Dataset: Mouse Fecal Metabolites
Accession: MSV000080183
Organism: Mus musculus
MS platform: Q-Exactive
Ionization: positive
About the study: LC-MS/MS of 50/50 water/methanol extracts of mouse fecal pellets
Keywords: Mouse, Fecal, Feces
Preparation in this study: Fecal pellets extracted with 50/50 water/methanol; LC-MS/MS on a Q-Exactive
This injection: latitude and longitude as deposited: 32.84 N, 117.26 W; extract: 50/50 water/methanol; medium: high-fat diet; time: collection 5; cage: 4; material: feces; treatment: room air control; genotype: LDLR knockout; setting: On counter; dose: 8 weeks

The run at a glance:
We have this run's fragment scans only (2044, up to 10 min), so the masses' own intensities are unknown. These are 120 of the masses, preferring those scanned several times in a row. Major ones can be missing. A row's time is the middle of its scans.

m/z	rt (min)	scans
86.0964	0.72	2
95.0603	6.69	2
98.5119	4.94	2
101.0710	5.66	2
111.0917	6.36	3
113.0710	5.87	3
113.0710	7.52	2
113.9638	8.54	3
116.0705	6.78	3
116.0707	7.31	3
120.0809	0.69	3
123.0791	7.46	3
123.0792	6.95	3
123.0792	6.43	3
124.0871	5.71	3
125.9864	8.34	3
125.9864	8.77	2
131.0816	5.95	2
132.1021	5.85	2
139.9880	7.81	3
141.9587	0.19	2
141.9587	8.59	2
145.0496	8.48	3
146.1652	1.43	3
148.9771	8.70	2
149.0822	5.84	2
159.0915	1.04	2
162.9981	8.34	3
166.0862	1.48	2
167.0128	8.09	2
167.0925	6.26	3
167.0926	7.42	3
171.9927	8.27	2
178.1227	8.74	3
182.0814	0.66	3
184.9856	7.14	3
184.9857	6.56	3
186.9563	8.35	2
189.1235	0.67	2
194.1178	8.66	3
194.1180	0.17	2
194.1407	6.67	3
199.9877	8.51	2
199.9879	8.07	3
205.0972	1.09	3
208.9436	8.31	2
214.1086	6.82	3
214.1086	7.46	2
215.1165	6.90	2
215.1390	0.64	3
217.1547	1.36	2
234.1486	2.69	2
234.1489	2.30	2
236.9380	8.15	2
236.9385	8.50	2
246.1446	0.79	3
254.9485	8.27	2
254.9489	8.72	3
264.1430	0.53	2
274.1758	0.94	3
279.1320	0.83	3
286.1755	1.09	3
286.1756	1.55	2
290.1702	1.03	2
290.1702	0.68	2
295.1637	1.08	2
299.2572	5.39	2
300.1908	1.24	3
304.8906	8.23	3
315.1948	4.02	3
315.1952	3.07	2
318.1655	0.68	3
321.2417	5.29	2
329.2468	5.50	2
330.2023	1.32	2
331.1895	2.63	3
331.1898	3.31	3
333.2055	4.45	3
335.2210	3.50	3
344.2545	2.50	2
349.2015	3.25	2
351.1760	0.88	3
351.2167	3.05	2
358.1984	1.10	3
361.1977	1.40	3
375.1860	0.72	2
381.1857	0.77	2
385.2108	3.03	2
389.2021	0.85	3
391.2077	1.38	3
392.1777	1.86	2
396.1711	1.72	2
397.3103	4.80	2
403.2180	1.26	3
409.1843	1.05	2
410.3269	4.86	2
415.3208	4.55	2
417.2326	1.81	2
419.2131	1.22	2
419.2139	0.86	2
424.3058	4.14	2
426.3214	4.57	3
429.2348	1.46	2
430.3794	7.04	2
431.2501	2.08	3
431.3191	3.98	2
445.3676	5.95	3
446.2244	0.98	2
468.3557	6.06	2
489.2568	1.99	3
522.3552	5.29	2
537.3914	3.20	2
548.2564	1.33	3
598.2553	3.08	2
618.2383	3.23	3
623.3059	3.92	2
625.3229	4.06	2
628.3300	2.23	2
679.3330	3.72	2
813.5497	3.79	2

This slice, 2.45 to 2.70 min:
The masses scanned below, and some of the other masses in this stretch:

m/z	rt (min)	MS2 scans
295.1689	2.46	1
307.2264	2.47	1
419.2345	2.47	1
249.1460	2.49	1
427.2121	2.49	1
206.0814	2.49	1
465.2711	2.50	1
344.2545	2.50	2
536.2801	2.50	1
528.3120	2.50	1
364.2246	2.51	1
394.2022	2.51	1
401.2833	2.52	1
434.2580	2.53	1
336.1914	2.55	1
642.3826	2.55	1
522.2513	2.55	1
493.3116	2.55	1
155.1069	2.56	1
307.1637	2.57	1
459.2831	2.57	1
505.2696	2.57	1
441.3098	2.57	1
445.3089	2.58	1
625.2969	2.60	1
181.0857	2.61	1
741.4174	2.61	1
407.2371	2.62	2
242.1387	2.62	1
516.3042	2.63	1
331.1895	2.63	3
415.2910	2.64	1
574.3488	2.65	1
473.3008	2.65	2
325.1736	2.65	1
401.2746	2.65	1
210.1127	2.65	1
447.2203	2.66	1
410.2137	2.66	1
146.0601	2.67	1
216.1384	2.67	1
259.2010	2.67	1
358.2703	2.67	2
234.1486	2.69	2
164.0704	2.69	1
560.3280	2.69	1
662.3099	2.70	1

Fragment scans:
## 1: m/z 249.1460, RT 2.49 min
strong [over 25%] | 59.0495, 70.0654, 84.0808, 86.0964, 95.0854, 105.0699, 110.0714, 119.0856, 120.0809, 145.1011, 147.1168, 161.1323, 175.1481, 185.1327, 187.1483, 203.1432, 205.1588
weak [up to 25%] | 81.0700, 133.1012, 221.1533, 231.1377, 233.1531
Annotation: Fragments with one fitting formula: 95.0854 C7H11+, 86.0964 C5H12N+, 84.0808 C5H10N+, 81.0700 C6H9+, 70.0654 C4H8N+, 59.0495 C3H7O+. Commonly read as 86.0964 (leucine or isoleucine immonium), 84.0808 (lysine or pipecolate immonium), 70.0654 (proline immonium), though other structures fit. No confident formula. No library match.

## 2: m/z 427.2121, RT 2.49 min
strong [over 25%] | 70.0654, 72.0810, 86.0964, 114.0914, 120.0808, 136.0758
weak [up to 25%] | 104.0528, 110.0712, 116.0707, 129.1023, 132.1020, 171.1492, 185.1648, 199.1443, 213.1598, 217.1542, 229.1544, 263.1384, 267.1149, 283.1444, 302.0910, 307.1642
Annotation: Fragments with one fitting formula: 120.0808 C8H10N+, 116.0707 C5H10NO2+, 86.0964 C5H12N+, 72.0810 C4H10N+, 70.0654 C4H8N+. Commonly read as 120.0808 (phenylalanine immonium), 86.0964 (leucine or isoleucine immonium), 70.0654 (proline immonium), though other structures fit. No confident formula. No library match.

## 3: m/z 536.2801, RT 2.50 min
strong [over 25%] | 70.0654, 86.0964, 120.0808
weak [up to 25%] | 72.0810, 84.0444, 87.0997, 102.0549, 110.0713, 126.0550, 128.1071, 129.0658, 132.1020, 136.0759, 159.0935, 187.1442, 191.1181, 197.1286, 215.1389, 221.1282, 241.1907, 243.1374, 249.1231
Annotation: Fragments with one fitting formula: 120.0808 C8H10N+, 102.0549 C4H8NO2+, 86.0964 C5H12N+, 84.0444 C4H6NO+, 72.0810 C4H10N+, 70.0654 C4H8N+. Commonly read as 120.0808 (phenylalanine immonium), 86.0964 (leucine or isoleucine immonium), 70.0654 (proline immonium), though other structures fit. No confident formula. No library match.

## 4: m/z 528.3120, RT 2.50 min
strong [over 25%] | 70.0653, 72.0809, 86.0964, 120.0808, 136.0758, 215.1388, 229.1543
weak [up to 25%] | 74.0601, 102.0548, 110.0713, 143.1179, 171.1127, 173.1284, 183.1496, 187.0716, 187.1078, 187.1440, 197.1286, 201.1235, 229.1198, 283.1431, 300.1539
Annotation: Fragments with one fitting formula: 120.0808 C8H10N+, 102.0548 C4H8NO2+, 86.0964 C5H12N+, 74.0601 C3H8NO+, 72.0809 C4H10N+, 70.0653 C4H8N+. Commonly read as 120.0808 (phenylalanine immonium), 86.0964 (leucine or isoleucine immonium), 70.0653 (proline immonium), though other structures fit. No confident formula. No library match.

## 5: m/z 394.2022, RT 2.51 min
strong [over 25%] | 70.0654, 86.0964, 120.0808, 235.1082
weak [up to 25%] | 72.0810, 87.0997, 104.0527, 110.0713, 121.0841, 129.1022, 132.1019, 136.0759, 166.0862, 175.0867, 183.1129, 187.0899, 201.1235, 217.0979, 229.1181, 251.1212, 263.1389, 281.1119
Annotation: Fragments with one fitting formula: 120.0808 C8H10N+, 86.0964 C5H12N+, 72.0810 C4H10N+, 70.0654 C4H8N+. Commonly read as 120.0808 (phenylalanine immonium), 86.0964 (leucine or isoleucine immonium), 70.0654 (proline immonium), though other structures fit. No confident formula. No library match.

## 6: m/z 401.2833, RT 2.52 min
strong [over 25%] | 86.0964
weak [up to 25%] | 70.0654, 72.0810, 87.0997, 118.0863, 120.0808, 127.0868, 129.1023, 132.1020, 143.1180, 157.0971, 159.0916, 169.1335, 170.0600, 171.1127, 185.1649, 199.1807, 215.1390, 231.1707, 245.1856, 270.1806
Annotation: Fragments with one fitting formula: 159.0916 C10H11N2+, 86.0964 C5H12N+, 72.0810 C4H10N+, 70.0654 C4H8N+. Commonly read as 86.0964 (leucine or isoleucine immonium), 70.0654 (proline immonium), though other structures fit. Formula candidates: C21H41N2O3S+, score 0.35. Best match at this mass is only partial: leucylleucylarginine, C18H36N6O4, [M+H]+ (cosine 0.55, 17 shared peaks).

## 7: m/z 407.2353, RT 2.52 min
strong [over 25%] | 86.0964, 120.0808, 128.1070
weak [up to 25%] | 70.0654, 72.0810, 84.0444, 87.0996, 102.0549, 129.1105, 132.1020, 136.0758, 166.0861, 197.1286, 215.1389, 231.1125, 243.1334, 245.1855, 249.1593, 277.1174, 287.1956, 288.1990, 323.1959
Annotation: Fragments with one fitting formula: 120.0808 C8H10N+, 102.0549 C4H8NO2+, 86.0964 C5H12N+, 84.0444 C4H6NO+, 70.0654 C4H8N+. Commonly read as 120.0808 (phenylalanine immonium), 86.0964 (leucine or isoleucine immonium), though other structures fit. Formula candidates: C18H35N2O8+, score 0.10. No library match.

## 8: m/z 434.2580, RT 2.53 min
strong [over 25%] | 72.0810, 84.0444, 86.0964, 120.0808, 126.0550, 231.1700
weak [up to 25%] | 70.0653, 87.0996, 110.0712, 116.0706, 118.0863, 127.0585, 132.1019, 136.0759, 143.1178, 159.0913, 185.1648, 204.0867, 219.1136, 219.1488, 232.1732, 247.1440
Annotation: Fragments with one fitting formula: 159.0913 C10H11N2+, 120.0808 C8H10N+, 118.0863 C5H12NO2+, 116.0706 C5H10NO2+, 86.0964 C5H12N+, 84.0444 C4H6NO+, 72.0810 C4H10N+, 70.0653 C4H8N+. Commonly read as 120.0808 (phenylalanine immonium), 86.0964 (leucine or isoleucine immonium), 84.0444 (glutamate or glutamine fragment), though other structures fit. No confident formula. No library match.

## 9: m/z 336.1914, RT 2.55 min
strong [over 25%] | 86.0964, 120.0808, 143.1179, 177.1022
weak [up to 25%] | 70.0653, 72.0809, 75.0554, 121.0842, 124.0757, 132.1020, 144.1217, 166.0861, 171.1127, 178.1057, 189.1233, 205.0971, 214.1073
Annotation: Tentatively Gly-Leu-Phe, CC(C)CC(NC(=O)CN)C(=O)NC(Cc1ccccc1)C(=O)O or a related isomer (C17H25N3O4, [M+H]+). Estimated probability 0.52. Likely class: Carboxylic acids and derivatives.
Possible structures for C17H25N3O4 [M+H]+ (probability): 29% Gly-Leu-Phe, CC(C)CC(NC(=O)CN)C(=O)NC(Cc1ccccc1)C(=O)O; 5% Gly-Phe-Leu, CC(C)CC(NC(=O)C(Cc1ccccc1)NC(=O)CN)C(=O)O; 5% Gly-Phe-Ile, CCC(C)C(NC(=O)C(Cc1ccccc1)NC(=O)CN)C(=O)O; 5% Gly-Ile-Phe, CCC(C)C(NC(=O)CN)C(=O)NC(Cc1ccccc1)C(=O)O; 56% other
Peaks: 70.0653 = C4H8N+; 75.0554 = C2H7N2O+; 86.0964 = C5H12N+; 120.0808 = C8H10N+; 124.0757 = C7H10NO+; 132.1020 = C6H14NO2+; 143.1179 = C7H15N2O+; 166.0861 = C9H12NO2+; 171.1127 = C8H15N2O2+; 177.1022 = C10H13N2O+; 189.1233 = C8H17N2O3+; 205.0971 = C11H13N2O2+; 214.1073 = C10H16NO4+

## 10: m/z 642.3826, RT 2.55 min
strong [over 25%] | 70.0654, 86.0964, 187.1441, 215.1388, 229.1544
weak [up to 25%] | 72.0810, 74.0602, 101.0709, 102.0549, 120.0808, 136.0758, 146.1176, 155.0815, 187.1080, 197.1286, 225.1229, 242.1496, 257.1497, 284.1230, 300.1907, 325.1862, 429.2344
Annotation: Fragments with one fitting formula: 120.0808 C8H10N+, 102.0549 C4H8NO2+, 101.0709 C4H9N2O+, 86.0964 C5H12N+, 74.0602 C3H8NO+, 72.0810 C4H10N+, 70.0654 C4H8N+. Commonly read as 86.0964 (leucine or isoleucine immonium), 70.0654 (proline immonium), though other structures fit. No confident formula. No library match.

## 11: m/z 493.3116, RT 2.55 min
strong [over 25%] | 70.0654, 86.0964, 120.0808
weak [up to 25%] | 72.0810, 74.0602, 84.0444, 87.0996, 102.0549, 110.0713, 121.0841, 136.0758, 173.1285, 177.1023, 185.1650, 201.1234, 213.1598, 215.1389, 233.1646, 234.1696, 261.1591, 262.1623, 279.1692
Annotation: Fragments with one fitting formula: 120.0808 C8H10N+, 86.0964 C5H12N+, 72.0810 C4H10N+, 70.0654 C4H8N+. Commonly read as 120.0808 (phenylalanine immonium), 86.0964 (leucine or isoleucine immonium), 70.0654 (proline immonium), though other structures fit. No confident formula. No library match.

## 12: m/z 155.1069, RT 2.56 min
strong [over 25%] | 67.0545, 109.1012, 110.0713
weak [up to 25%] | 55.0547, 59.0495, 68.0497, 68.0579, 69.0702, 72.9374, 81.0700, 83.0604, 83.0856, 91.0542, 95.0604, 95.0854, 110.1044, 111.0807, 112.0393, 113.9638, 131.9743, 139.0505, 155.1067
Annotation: Ion C9H15O2+, likely [M+H]+ of C9H14O2; structure open. Estimated probability 0.84.
Peaks: 55.0547 = C4H7+; 59.0495 = C3H7O+ (loss of C6H8O); 67.0545 = C5H7+ (loss of C4H8O2); 69.0702 = C5H9+ (loss of C4H6O2); 81.0700 = C6H9+ (loss of C3H6O2); 83.0856 = C6H11+ (loss of C3H4O2); 91.0542 = C7H7+; 95.0854 = C7H11+ (loss of C2H4O2); 109.1012 = C8H13+ (loss of CH2O2); 111.0807 = C7H11O+ (loss of C2H4O); 155.1067 = C9H15O2+ (precursor)

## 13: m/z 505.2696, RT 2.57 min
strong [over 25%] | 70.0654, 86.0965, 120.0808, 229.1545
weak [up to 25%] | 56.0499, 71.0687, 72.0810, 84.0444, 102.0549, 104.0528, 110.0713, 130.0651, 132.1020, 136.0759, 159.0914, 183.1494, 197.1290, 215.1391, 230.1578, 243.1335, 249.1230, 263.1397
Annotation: Ion C25H37N4O7+, likely [M+H]+ of C25H36N4O7; structure open. Estimated probability 0.81.
Peaks: 56.0499 = C3H6N+; 70.0654 = C4H8N+; 72.0810 = C4H10N+; 84.0444 = C4H6NO+; 86.0965 = C5H12N+; 102.0549 = C4H8NO2+; 110.0713 = C5H8N3+; 120.0808 = C8H10N+; 130.0651 = C9H8N+; 132.1020 = C6H14NO2+; 136.0759 = C8H10NO+; 159.0914 = C10H11N2+; 183.1494 = C10H19N2O+; 197.1290 = C10H17N2O2+; 215.1391 = C10H19N2O3+; 229.1545 = C11H21N2O3+; 243.1335 = C11H19N2O4+; 249.1230 = C13H17N2O3+; 263.1397 = C14H19N2O3+

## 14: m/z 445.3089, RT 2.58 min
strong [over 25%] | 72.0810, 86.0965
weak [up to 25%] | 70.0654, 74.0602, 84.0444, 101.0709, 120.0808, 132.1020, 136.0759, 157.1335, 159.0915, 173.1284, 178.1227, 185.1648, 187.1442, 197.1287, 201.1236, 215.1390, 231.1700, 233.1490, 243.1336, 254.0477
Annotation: Fragments with one fitting formula: 159.0915 C10H11N2+, 120.0808 C8H10N+, 101.0709 C4H9N2O+, 86.0965 C5H12N+, 84.0444 C4H6NO+, 74.0602 C3H8NO+, 72.0810 C4H10N+, 70.0654 C4H8N+. Commonly read as 86.0965 (leucine or isoleucine immonium), 70.0654 (proline immonium), though other structures fit. Formula candidates: C23H45N2O4S+, score 0.10. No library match.

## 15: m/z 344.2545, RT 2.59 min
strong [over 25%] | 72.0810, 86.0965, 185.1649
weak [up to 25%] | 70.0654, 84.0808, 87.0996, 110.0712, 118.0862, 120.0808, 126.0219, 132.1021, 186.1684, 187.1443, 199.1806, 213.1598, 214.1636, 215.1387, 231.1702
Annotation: Ion C17H34N3O4+, likely [M+H]+ of C17H33N3O4; structure open. Estimated probability 0.97. Likely class: Polypeptides.
Possible structures for C17H33N3O4 [M+H]+ (probability): 6% Val-Ile-Ile, CCC(C)C(NC(=O)C(NC(=O)C(N)C(C)C)C(C)CC)C(=O)O; 4% Val-Ile-Leu, CCC(C)C(NC(=O)C(N)C(C)C)C(=O)NC(CC(C)C)C(=O)O; 3% Val-Leu-Ile, CCC(C)C(NC(=O)C(CC(C)C)NC(=O)C(N)C(C)C)C(=O)O; 87% other
Peaks: 70.0654 = C4H8N+; 72.0810 = C4H10N+; 84.0808 = C5H10N+; 86.0965 = C5H12N+; 110.0712 = C5H8N3+; 120.0808 = C8H10N+; 132.1021 = C6H14NO2+; 185.1649 = C10H21N2O+; 199.1806 = C11H23N2O+; 213.1598 = C11H21N2O2+; 231.1702 = C11H23N2O3+

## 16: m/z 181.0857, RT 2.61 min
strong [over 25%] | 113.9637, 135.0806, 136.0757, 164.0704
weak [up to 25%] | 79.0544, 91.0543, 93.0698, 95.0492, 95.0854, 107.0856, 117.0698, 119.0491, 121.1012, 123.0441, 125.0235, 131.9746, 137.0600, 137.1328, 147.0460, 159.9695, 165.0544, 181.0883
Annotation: The ion is C10H13O3+. Estimated probability 1.00.
Peaks: 79.0544 = C6H7+; 91.0543 = C7H7+ (loss of C3H6O3); 93.0698 = C7H9+ (loss of C3H4O3); 95.0492 = C6H7O+ (loss of C4H6O2); 95.0854 = C7H11+ (loss of C3H2O3); 107.0856 = C8H11+ (loss of C2H2O3); 117.0698 = C9H9+ (loss of CH2O2 + H2O); 119.0491 = C8H7O+ (loss of C2H6O2); 123.0441 = C7H7O2+ (loss of C3H6O); 125.0235 = C6H5O3+ (loss of C4H8); 135.0806 = C9H11O+ (loss of CH2O2); 137.0600 = C8H9O2+ (loss of C2H4O); 165.0544 = C9H9O3+ (loss of CH4)

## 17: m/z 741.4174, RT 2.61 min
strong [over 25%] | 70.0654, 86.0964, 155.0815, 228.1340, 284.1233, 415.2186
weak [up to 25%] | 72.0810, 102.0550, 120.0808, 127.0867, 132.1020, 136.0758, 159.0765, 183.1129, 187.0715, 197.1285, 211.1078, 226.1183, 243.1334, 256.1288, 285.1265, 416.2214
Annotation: Tentative composition C33H57N8O11+. A better scan would help confirm this. Estimated probability 0.65.
Peaks: 70.0654 = C4H8N+; 72.0810 = C4H10N+; 86.0964 = C5H12N+; 102.0550 = C4H8NO2+; 120.0808 = C8H10N+; 127.0867 = C6H11N2O+; 132.1020 = C6H14NO2+; 136.0758 = C8H10NO+; 155.0815 = C7H11N2O2+; 159.0765 = C6H11N2O3+; 183.1129 = C9H15N2O2+; 197.1285 = C10H17N2O2+; 211.1078 = C10H15N2O3+; 226.1183 = C10H16N3O3+; 228.1340 = C10H18N3O3+; 243.1334 = C11H19N2O4+; 284.1233 = C12H18N3O5+

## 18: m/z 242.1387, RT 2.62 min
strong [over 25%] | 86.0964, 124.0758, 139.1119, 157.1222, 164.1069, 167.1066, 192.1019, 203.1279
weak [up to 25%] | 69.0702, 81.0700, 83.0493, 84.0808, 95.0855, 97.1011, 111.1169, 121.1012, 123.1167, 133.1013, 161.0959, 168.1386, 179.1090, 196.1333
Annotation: Tentatively 10-(carboxymethylamino)-10-oxodecanoic acid, O=C(O)CCCCCCCCC(=O)NCC(=O)O or a related isomer (C12H21NO5, [M+H-H2O]+). Estimated probability 0.51. Likely class: Carboxylic acids and derivatives.
Possible structures for C12H21NO5 [M+H-H2O]+ (probability): 39% 10-(carboxymethylamino)-10-oxodecanoic acid, O=C(O)CCCCCCCCC(=O)NCC(=O)O; 61% other
Peaks: 69.0702 = C5H9+; 81.0700 = C6H9+; 83.0493 = C5H7O+; 84.0808 = C5H10N+; 86.0964 = C5H12N+; 95.0855 = C7H11+; 97.1011 = C7H13+; 111.1169 = C8H15+; 121.1012 = C9H13+; 123.1167 = C9H15+; 124.0758 = C7H10NO+; 133.1013 = C10H13+; 139.1119 = C9H15O+; 157.1222 = C9H17O2+ (loss of C3H3NO2); 161.0959 = C11H13O+; 164.1069 = C10H14NO+ (loss of C2H6O3); 167.1066 = C10H15O2+ (loss of C2H5NO2); 168.1386 = C10H18NO+ (loss of C2H2O3); 192.1019 = C11H14NO2+; 196.1333 = C11H18NO2+ (loss of CH2O2); 203.1279 = C10H19O4+ (loss of C2HN)

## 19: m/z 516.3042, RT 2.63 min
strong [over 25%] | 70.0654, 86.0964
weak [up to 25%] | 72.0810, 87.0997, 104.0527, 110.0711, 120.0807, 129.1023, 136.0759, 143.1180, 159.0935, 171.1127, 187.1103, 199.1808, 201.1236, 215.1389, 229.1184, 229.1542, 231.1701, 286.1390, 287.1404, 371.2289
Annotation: Ion C23H42N5O8+, likely [M+H]+ of C23H41N5O8; structure open. Estimated probability 0.90.
Peaks: 70.0654 = C4H8N+; 72.0810 = C4H10N+; 86.0964 = C5H12N+; 110.0711 = C5H8N3+; 120.0807 = C8H10N+; 129.1023 = C6H13N2O+; 136.0759 = C8H10NO+; 143.1180 = C7H15N2O+; 171.1127 = C8H15N2O2+; 199.1808 = C11H23N2O+; 201.1236 = C9H17N2O3+; 215.1389 = C10H19N2O3+; 229.1184 = C10H17N2O4+; 229.1542 = C11H21N2O3+; 231.1701 = C11H23N2O3+; 286.1390 = C12H20N3O5+; 371.2289 = C17H31N4O5+

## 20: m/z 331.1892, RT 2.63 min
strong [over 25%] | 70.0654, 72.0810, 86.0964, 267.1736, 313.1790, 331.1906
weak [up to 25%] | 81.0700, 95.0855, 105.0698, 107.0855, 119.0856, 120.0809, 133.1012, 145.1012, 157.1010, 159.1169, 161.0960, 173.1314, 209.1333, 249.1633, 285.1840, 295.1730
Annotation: Precursor loses H2O to 313.1790, CH2O2 to 285.1840, CH2O2 + H2O to 267.1736. Fragments with one fitting formula: 159.1169 C12H15+, 157.1010 C12H13+, 145.1012 C11H13+, 133.1012 C10H13+, 120.0809 C8H10N+, 119.0856 C9H11+, 107.0855 C8H11+, 105.0698 C8H9+, 95.0855 C7H11+, 86.0964 C5H12N+, 81.0700 C6H9+, 72.0810 C4H10N+, 70.0654 C4H8N+. Commonly read as 120.0809 (phenylalanine immonium), 86.0964 (leucine or isoleucine immonium), 70.0654 (proline immonium), though other structures fit. No confident formula. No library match.

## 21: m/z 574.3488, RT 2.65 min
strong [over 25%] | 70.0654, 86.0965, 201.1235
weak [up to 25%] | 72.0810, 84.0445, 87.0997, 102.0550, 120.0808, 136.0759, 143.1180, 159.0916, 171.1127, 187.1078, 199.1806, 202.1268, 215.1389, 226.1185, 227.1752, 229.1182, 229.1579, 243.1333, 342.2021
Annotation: Tentative composition C26H48N5O9+. This spectrum alone may not be enough to confirm it. Estimated probability 0.56.
Peaks: 70.0654 = C4H8N+; 72.0810 = C4H10N+; 84.0445 = C4H6NO+; 86.0965 = C5H12N+; 102.0550 = C4H8NO2+; 120.0808 = C8H10N+; 136.0759 = C8H10NO+; 143.1180 = C7H15N2O+; 159.0916 = C10H11N2+; 171.1127 = C8H15N2O2+; 187.1078 = C8H15N2O3+; 199.1806 = C11H23N2O+; 201.1235 = C9H17N2O3+; 215.1389 = C10H19N2O3+; 226.1185 = C10H16N3O3+; 227.1752 = C12H23N2O2+; 229.1182 = C10H17N2O4+; 229.1579 = C16H21O+; 243.1333 = C11H19N2O4+; 342.2021 = C16H28N3O5+

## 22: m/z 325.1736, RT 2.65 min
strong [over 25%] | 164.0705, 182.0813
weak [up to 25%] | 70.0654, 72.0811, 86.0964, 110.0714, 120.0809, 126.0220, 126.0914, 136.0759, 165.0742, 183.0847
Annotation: Fragments with one fitting formula: 120.0809 C8H10N+, 86.0964 C5H12N+, 70.0654 C4H8N+. No confident formula. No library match.

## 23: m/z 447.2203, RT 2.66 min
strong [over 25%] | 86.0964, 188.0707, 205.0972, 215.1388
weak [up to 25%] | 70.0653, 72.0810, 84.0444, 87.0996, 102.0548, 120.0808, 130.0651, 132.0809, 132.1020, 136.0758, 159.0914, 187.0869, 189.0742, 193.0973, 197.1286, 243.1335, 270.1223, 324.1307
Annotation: Tentatively CCC(C)C(NC(=O)C(N)CCC(=O)O)C(=O)NC(Cc1c[nH]c2ccccc12)C(=O)O or a related isomer (C22H30N4O6, [M+H]+). Estimated probability 0.52. Likely class: Polypeptides.
Peaks: 70.0653 = C4H8N+; 72.0810 = C4H10N+; 84.0444 = C4H6NO+; 86.0964 = C5H12N+; 102.0548 = C4H8NO2+; 120.0808 = C8H10N+; 130.0651 = C9H8N+; 132.0809 = C9H10N+; 132.1020 = C6H14NO2+; 136.0758 = C8H10NO+; 159.0914 = C10H11N2+; 187.0869 = C11H11N2O+; 188.0707 = C11H10NO2+; 193.0973 = C10H13N2O2+; 197.1286 = C10H17N2O2+; 205.0972 = C11H13N2O2+; 215.1388 = C10H19N2O3+; 243.1335 = C11H19N2O4+; 270.1223 = C15H16N3O2+; 324.1307 = C15H20N2O6+•

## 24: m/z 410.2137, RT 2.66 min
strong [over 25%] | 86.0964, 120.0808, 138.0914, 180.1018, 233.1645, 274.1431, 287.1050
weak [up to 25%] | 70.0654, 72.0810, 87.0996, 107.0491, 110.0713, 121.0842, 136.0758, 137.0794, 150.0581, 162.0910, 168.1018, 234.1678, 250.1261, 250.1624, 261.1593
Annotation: Tentative composition C20H32N3O4S+. A better scan would help confirm this. Estimated probability 0.60.
Peaks: 70.0654 = C4H8N+; 72.0810 = C4H10N+; 86.0964 = C5H12N+; 107.0491 = C7H7O+; 110.0713 = C5H8N3+; 120.0808 = C8H10N+; 136.0758 = C8H10NO+; 138.0914 = C8H12NO+; 150.0581 = C5H12NO2S+; 162.0910 = C10H12NO+; 168.1018 = C9H14NO2+; 180.1018 = C10H14NO2+; 233.1645 = C14H21N2O+; 250.1261 = C14H20NOS+; 250.1624 = C15H24NS+; 261.1593 = C15H21N2O2+; 274.1431 = C16H20NO3+; 287.1050 = C12H19N2O4S+

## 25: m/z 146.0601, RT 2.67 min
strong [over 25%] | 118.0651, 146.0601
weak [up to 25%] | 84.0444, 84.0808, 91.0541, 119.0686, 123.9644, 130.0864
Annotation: The ion is C9H8NO+. Estimated probability 0.96. Likely class: Indoles and derivatives. A better scan would help confirm this.
Peaks: 91.0541 = C7H7+ (loss of C2HNO); 118.0651 = C8H8N+ (loss of CO); 146.0601 = C9H8NO+ (precursor)

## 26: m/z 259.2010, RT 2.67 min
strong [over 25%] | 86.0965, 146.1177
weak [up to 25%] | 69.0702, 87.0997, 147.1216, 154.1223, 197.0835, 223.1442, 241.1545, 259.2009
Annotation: [M+H]+ of C13H26N2O3; probably Leu-leu-ome, COC(=O)C(CC(C)C)NC(=O)C(N)CC(C)C or a near isomer. Estimated probability 0.74. Likely class: Carboxylic acids and derivatives.
Possible structures for C13H26N2O3 [M+H]+ (probability): 50% Leu-leu-ome, COC(=O)C(CC(C)C)NC(=O)C(N)CC(C)C; 50% other
Peaks: 69.0702 = C5H9+; 86.0965 = C5H12N+; 146.1177 = C7H16NO2+; 259.2009 = C13H27N2O3+ (precursor)

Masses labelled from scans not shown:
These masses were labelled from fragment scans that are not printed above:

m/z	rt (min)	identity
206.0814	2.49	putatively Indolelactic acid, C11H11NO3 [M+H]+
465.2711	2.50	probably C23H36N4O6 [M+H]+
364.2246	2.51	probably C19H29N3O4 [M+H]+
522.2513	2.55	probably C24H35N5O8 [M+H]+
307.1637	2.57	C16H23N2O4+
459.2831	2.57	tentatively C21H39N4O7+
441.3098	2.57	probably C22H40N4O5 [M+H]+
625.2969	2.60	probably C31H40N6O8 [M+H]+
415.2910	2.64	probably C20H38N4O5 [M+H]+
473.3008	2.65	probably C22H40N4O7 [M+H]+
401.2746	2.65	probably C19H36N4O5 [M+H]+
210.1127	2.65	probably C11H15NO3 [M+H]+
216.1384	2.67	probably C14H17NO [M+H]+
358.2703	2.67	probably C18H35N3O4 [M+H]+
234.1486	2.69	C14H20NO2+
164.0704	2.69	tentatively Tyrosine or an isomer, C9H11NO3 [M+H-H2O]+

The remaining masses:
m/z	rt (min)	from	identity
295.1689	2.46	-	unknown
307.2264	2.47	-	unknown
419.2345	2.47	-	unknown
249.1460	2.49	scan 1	unknown
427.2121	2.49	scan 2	unknown
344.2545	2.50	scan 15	probably C17H33N3O4 [M+H]+
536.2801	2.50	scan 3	unknown
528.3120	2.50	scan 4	unknown
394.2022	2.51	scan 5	unknown
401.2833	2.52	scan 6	unknown
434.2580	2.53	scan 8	unknown
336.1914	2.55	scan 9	tentatively Gly-Leu-Phe or an isomer, C17H25N3O4 [M+H]+
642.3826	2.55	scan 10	unknown
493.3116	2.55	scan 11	unknown
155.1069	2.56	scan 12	probably C9H14O2 [M+H]+
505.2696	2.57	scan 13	probably C25H36N4O7 [M+H]+
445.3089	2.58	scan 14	unknown
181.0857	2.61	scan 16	C10H13O3+
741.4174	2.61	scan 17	tentatively C33H57N8O11+
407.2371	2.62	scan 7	unknown
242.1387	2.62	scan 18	tentatively 10-(carboxymethylamino)-10-oxodecanoic acid or an isomer, C12H21NO5 [M+H-H2O]+
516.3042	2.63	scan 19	probably C23H41N5O8 [M+H]+
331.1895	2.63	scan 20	unknown
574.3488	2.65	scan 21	tentatively C26H48N5O9+
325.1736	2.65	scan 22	unknown
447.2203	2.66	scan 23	tentatively CCC(C)C(NC(=O)C(N)CCC(=O)O)C(=O)NC(Cc1c[nH]c2ccccc12)C(=O)O or an isomer, C22H30N4O6 [M+H]+
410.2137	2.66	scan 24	tentatively C20H32N3O4S+
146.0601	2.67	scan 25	probably C9H8NO+
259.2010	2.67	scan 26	likely Leu-leu-ome or an isomer, C13H26N2O3 [M+H]+
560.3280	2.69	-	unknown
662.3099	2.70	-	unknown